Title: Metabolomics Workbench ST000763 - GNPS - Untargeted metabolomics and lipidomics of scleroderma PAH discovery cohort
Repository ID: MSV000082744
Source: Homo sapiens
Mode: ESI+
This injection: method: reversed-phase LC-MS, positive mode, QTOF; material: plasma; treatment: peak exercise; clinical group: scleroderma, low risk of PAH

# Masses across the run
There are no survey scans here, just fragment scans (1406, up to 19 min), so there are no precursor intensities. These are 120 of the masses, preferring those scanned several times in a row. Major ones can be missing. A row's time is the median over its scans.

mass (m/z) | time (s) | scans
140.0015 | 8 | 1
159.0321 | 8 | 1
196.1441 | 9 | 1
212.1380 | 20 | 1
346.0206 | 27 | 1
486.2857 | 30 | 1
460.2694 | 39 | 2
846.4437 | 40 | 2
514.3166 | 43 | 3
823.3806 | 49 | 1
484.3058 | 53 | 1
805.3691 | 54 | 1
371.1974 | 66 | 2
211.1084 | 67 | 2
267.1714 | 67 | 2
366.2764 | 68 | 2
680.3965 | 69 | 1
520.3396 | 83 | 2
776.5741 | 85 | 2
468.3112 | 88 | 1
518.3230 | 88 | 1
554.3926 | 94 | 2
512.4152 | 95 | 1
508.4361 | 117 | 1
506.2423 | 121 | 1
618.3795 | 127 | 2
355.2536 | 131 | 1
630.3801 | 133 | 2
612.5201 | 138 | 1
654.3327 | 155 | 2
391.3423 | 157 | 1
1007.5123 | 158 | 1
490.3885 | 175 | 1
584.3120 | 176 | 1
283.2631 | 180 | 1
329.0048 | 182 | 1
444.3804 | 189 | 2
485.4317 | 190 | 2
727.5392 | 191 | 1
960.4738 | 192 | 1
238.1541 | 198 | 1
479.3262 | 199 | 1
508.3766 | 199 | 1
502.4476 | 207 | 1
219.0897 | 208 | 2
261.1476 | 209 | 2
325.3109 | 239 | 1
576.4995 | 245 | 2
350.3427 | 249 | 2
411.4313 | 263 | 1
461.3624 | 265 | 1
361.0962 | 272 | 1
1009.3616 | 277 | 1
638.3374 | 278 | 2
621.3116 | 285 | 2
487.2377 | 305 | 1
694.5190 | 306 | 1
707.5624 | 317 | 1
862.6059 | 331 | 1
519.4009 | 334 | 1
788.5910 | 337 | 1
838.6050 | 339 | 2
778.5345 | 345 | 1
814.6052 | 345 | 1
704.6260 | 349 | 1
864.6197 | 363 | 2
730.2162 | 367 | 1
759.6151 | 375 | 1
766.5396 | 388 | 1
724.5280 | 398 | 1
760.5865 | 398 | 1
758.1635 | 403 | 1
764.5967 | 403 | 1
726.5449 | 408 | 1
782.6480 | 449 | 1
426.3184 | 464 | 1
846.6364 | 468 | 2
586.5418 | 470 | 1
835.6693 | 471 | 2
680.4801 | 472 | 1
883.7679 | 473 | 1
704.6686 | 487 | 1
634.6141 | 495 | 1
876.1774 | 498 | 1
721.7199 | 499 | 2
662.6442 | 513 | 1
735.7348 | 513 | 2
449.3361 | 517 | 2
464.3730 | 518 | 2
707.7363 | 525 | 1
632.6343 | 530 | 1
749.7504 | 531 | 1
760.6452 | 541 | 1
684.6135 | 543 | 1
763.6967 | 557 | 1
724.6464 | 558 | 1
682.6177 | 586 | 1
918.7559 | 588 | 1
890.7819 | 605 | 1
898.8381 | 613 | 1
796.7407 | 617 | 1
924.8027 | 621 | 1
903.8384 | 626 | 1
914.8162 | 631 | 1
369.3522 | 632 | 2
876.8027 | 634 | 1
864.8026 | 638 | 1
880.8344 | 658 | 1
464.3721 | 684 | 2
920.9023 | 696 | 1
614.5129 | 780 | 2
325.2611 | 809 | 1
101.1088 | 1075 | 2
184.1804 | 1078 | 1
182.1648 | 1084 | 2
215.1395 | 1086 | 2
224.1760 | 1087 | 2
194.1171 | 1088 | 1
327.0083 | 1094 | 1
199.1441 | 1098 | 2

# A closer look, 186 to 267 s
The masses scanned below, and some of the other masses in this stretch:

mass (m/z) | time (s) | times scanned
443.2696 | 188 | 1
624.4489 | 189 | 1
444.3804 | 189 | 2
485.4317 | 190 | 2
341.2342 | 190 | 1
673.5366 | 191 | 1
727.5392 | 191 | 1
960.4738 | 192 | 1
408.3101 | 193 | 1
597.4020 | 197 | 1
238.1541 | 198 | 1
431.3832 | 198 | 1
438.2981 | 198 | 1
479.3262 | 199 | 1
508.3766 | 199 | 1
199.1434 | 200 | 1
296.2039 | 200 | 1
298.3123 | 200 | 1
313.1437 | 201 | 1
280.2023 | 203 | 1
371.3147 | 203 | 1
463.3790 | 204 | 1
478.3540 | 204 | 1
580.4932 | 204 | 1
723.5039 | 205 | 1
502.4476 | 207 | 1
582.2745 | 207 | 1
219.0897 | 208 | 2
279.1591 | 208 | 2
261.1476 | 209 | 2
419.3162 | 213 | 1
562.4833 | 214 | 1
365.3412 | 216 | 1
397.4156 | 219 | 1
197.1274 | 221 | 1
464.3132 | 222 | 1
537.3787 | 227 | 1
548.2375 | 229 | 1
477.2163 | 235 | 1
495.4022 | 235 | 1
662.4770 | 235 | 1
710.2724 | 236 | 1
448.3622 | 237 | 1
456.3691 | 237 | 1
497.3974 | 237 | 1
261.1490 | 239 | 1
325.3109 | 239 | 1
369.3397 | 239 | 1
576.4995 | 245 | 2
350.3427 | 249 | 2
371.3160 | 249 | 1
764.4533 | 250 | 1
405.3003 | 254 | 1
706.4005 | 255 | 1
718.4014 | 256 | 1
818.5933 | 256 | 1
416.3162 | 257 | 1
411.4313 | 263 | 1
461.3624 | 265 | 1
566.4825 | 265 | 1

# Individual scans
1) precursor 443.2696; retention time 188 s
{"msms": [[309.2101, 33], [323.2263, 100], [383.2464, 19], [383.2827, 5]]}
Candidate ion formulas, none certain: C21H39N4O4S+ 0.13.

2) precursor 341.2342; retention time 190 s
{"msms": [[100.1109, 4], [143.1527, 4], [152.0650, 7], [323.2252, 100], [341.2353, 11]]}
Precursor loses H2O to 323.2252. Candidate ion formulas, none certain: C20H29N4O+ 0.92. The first would be C20H28N4O as [M+H]+.

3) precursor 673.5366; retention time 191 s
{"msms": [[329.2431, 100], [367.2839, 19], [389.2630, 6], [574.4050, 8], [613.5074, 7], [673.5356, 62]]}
Candidate ion formulas, none certain: C37H73N2O8+ 0.24.

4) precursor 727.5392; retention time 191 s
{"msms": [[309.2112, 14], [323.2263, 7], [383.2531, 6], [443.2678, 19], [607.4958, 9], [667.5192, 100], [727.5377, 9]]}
Precursor loses C2H4O2 to 667.5192. Candidate ion formulas, none certain: C40H76N2O7P+ 0.25.

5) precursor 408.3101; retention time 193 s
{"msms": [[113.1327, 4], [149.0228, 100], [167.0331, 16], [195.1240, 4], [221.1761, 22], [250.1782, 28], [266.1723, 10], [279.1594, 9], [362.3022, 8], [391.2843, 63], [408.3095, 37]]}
Ion C24H42NO4+, likely [M+NH4]+ of C24H38O4; structure open. (p = 0.86). Class: Benzene and substituted derivatives.
Peak formulas, by exact mass:
113.1327 C8H17+
149.0228 C8H5O3+
167.0331 C8H7O4+
221.1761 C11H25O4+
279.1594 C16H23O4+
391.2843 C24H39O4+ (NH3 lost)
408.3095 precursor

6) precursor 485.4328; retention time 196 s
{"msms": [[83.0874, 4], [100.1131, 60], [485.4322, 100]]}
Best ion formula, uncertain: C28H57N2O4+. This scan alone may not settle the call. (p = 0.82).
Peak formulas, by exact mass:
100.1131 C6H14N+
485.4322 precursor

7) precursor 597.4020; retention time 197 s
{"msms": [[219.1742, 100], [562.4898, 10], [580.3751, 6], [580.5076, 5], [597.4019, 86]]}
Candidate ion formulas, none certain: C34H53N4O5+ 0.29.

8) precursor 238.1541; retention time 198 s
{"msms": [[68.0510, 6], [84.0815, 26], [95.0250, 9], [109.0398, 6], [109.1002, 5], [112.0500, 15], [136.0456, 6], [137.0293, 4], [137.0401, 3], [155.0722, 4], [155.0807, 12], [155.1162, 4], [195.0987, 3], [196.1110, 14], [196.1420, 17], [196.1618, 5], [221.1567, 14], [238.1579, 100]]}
Fragments with one fitting formula: 112.0500 C4H6N3O+, 109.0398 C5H5N2O+, 84.0815 C5H10N+.

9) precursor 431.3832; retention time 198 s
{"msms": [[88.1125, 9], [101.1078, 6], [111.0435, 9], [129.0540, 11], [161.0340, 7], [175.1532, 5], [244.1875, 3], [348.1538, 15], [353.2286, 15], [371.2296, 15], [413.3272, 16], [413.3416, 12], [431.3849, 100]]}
Fragments with one fitting formula: 101.1078 C5H13N2+, 88.1125 C5H14N+.

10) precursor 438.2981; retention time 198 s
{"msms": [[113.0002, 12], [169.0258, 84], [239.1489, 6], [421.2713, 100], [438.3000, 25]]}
Best ion formula, uncertain: C21H45NO6P+. The call may need more than this one scan. (p = 0.76).
Peak formulas, by exact mass:
113.0002 CH6O4P+
169.0258 C4H10O5P+
421.2713 C21H42O6P+ (NH3 lost)
438.3000 precursor

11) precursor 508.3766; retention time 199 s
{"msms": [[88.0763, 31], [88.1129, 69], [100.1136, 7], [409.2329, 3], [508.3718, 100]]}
Fragments with one fitting formula: 88.1129 C5H14N+, 88.0763 C4H10NO+. Candidate ion formulas, none certain: C26H55NO6P+ 0.32.

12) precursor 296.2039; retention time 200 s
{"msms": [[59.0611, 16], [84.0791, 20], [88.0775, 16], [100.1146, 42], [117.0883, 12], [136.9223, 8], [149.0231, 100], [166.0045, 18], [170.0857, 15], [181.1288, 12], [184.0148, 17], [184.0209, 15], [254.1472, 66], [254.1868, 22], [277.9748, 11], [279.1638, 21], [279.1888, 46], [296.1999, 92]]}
Fragments with one fitting formula: 59.0611 C2H7N2+.

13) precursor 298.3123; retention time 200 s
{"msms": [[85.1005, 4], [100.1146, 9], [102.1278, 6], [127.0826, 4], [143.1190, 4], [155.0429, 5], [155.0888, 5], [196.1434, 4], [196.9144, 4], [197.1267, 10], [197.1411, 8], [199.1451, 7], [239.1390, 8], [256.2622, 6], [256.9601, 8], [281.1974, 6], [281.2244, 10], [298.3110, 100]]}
Best ion formula, uncertain: C19H40NO+. This scan alone may not settle the call.

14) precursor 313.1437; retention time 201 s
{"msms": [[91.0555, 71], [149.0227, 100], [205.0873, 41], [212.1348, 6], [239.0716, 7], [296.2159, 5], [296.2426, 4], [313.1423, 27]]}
Likely Benzyl butyl phthalate, CCCCOC(=O)c1ccccc1C(=O)OCc1ccccc1 or a close isomer (C19H20O4, [M+H]+). (p = 0.80). Class: Benzene and substituted derivatives. This scan alone may not settle the call.
Peak formulas, by exact mass:
149.0227 C8H5O3+
205.0873 C12H13O3+
239.0716 C15H11O3+ (C4H10O lost)
313.1423 precursor

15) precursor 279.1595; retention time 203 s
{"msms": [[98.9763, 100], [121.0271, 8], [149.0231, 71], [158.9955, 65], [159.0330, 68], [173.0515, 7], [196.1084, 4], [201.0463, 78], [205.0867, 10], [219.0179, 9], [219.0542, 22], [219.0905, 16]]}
Best ion formula, uncertain: C16H23O4+. Possibly formed in the source. Some main peaks are unassigned, so the spectrum may be mixed.

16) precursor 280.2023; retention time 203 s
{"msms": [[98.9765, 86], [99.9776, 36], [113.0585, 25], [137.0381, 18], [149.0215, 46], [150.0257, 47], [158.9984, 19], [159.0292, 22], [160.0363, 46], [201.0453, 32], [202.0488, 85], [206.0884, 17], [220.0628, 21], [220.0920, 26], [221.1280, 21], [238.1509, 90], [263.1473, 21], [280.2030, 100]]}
Precursor loses C3H9N to 221.1280.

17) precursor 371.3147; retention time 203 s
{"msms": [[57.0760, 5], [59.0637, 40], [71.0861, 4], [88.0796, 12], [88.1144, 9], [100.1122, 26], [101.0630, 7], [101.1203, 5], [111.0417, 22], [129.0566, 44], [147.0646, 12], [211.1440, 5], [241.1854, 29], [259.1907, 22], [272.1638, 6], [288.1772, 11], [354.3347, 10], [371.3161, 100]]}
Composition C22H43O4+; not identified further. This scan alone may not settle the call.

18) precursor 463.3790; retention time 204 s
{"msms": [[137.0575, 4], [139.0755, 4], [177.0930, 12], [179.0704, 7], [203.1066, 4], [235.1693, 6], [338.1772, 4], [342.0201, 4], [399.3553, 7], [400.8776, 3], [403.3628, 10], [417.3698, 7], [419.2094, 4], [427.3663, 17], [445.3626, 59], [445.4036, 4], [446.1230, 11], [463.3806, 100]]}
Best ion formula, uncertain: C29H51O4+.

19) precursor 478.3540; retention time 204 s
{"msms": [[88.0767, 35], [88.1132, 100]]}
Fragments with one fitting formula: 88.1132 C5H14N+, 88.0767 C4H10NO+.

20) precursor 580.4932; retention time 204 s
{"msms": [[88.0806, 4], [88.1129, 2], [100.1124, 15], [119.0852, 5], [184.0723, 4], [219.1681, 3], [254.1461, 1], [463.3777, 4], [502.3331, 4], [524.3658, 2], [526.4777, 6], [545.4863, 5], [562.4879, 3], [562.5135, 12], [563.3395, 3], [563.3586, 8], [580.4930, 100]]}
Fragments with one fitting formula: 119.0852 C9H11+, 100.1124 C6H14N+, 88.1129 C5H14N+.

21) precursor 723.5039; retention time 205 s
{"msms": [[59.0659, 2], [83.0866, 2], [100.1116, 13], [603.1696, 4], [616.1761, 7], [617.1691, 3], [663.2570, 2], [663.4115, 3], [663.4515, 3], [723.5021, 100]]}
Fragments with one fitting formula: 100.1116 C6H14N+, 83.0866 C6H11+.

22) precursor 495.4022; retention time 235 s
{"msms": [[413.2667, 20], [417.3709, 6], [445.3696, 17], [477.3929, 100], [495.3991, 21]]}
Precursor loses H2O to 477.3929. Candidate ion formulas, none certain: C30H55O5+ 0.80; C25H55N2O7+ 0.12. The first would be C30H54O5 as [M+H]+. Assuming C30H55O5+: assigned product ions: 477.3929 C30H53O4+, 445.3696 C29H49O3+, 417.3709 C28H49O2+.

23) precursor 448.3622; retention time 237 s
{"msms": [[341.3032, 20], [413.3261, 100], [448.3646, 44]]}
Tentatively Sorbitan stearate, CCCCCCCCCCCCCCCCCC(=O)OCC(O)C1OCC(O)C1O or a related isomer (C24H46O6, [M+NH4]+). (p = 0.64).
Peak formulas, by exact mass:
413.3261 C24H45O5+ (H2O + NH3 lost)
448.3646 precursor

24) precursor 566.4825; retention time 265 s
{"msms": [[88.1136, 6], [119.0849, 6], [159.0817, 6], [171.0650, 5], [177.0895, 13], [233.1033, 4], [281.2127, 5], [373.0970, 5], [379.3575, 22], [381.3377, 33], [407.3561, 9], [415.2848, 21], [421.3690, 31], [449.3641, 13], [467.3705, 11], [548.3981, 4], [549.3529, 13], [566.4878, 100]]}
Fragments with one fitting formula: 119.0849 C9H11+.

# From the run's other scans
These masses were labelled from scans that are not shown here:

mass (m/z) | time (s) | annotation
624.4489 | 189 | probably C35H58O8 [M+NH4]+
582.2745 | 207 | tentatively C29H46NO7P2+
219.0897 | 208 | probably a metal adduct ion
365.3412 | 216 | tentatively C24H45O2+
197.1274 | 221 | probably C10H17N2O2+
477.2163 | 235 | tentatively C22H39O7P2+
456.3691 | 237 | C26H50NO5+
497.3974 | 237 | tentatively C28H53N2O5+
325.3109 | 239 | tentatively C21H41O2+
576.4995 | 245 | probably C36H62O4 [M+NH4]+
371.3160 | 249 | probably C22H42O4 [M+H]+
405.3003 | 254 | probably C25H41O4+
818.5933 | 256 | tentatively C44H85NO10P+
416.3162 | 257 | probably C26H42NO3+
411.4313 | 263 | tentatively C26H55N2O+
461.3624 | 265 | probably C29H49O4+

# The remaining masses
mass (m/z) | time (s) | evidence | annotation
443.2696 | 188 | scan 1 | not assigned
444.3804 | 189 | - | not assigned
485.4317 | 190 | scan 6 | tentatively C28H57N2O4+
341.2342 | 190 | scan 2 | not assigned
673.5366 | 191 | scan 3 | not assigned
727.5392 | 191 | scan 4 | not assigned
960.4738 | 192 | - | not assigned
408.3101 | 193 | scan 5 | probably C24H38O4 [M+NH4]+
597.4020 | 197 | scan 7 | not assigned
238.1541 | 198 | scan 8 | not assigned
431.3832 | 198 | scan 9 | not assigned
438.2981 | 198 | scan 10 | tentatively C21H45NO6P+
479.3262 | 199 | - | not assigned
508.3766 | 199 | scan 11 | not assigned
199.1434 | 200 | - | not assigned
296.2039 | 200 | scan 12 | not assigned
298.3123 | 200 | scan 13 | tentatively C19H40NO+
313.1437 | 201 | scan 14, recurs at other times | likely Benzyl butyl phthalate or an isomer, C19H20O4 [M+H]+, usually a lab contaminant (perhaps background, or a peak's tail)
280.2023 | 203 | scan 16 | not assigned
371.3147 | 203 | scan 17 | probably C22H43O4+
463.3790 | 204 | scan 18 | tentatively C29H51O4+
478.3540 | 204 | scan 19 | not assigned
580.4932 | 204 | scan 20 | not assigned
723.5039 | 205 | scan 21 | not assigned
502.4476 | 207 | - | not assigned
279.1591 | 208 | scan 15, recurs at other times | tentatively C16H23O4+ (the spectrum may be mixed) (perhaps background, or a peak's tail)
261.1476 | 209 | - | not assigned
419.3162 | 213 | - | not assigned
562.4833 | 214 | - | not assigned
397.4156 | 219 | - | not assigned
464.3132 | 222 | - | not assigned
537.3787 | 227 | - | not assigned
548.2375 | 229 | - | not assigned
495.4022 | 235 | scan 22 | not assigned
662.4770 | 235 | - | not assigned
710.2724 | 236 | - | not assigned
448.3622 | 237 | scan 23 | tentatively Sorbitan stearate or an isomer, C24H46O6 [M+NH4]+, usually a lab contaminant
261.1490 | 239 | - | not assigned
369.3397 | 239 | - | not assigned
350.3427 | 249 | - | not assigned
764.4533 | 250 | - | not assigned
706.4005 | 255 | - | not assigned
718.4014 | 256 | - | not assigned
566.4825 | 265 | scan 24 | not assigned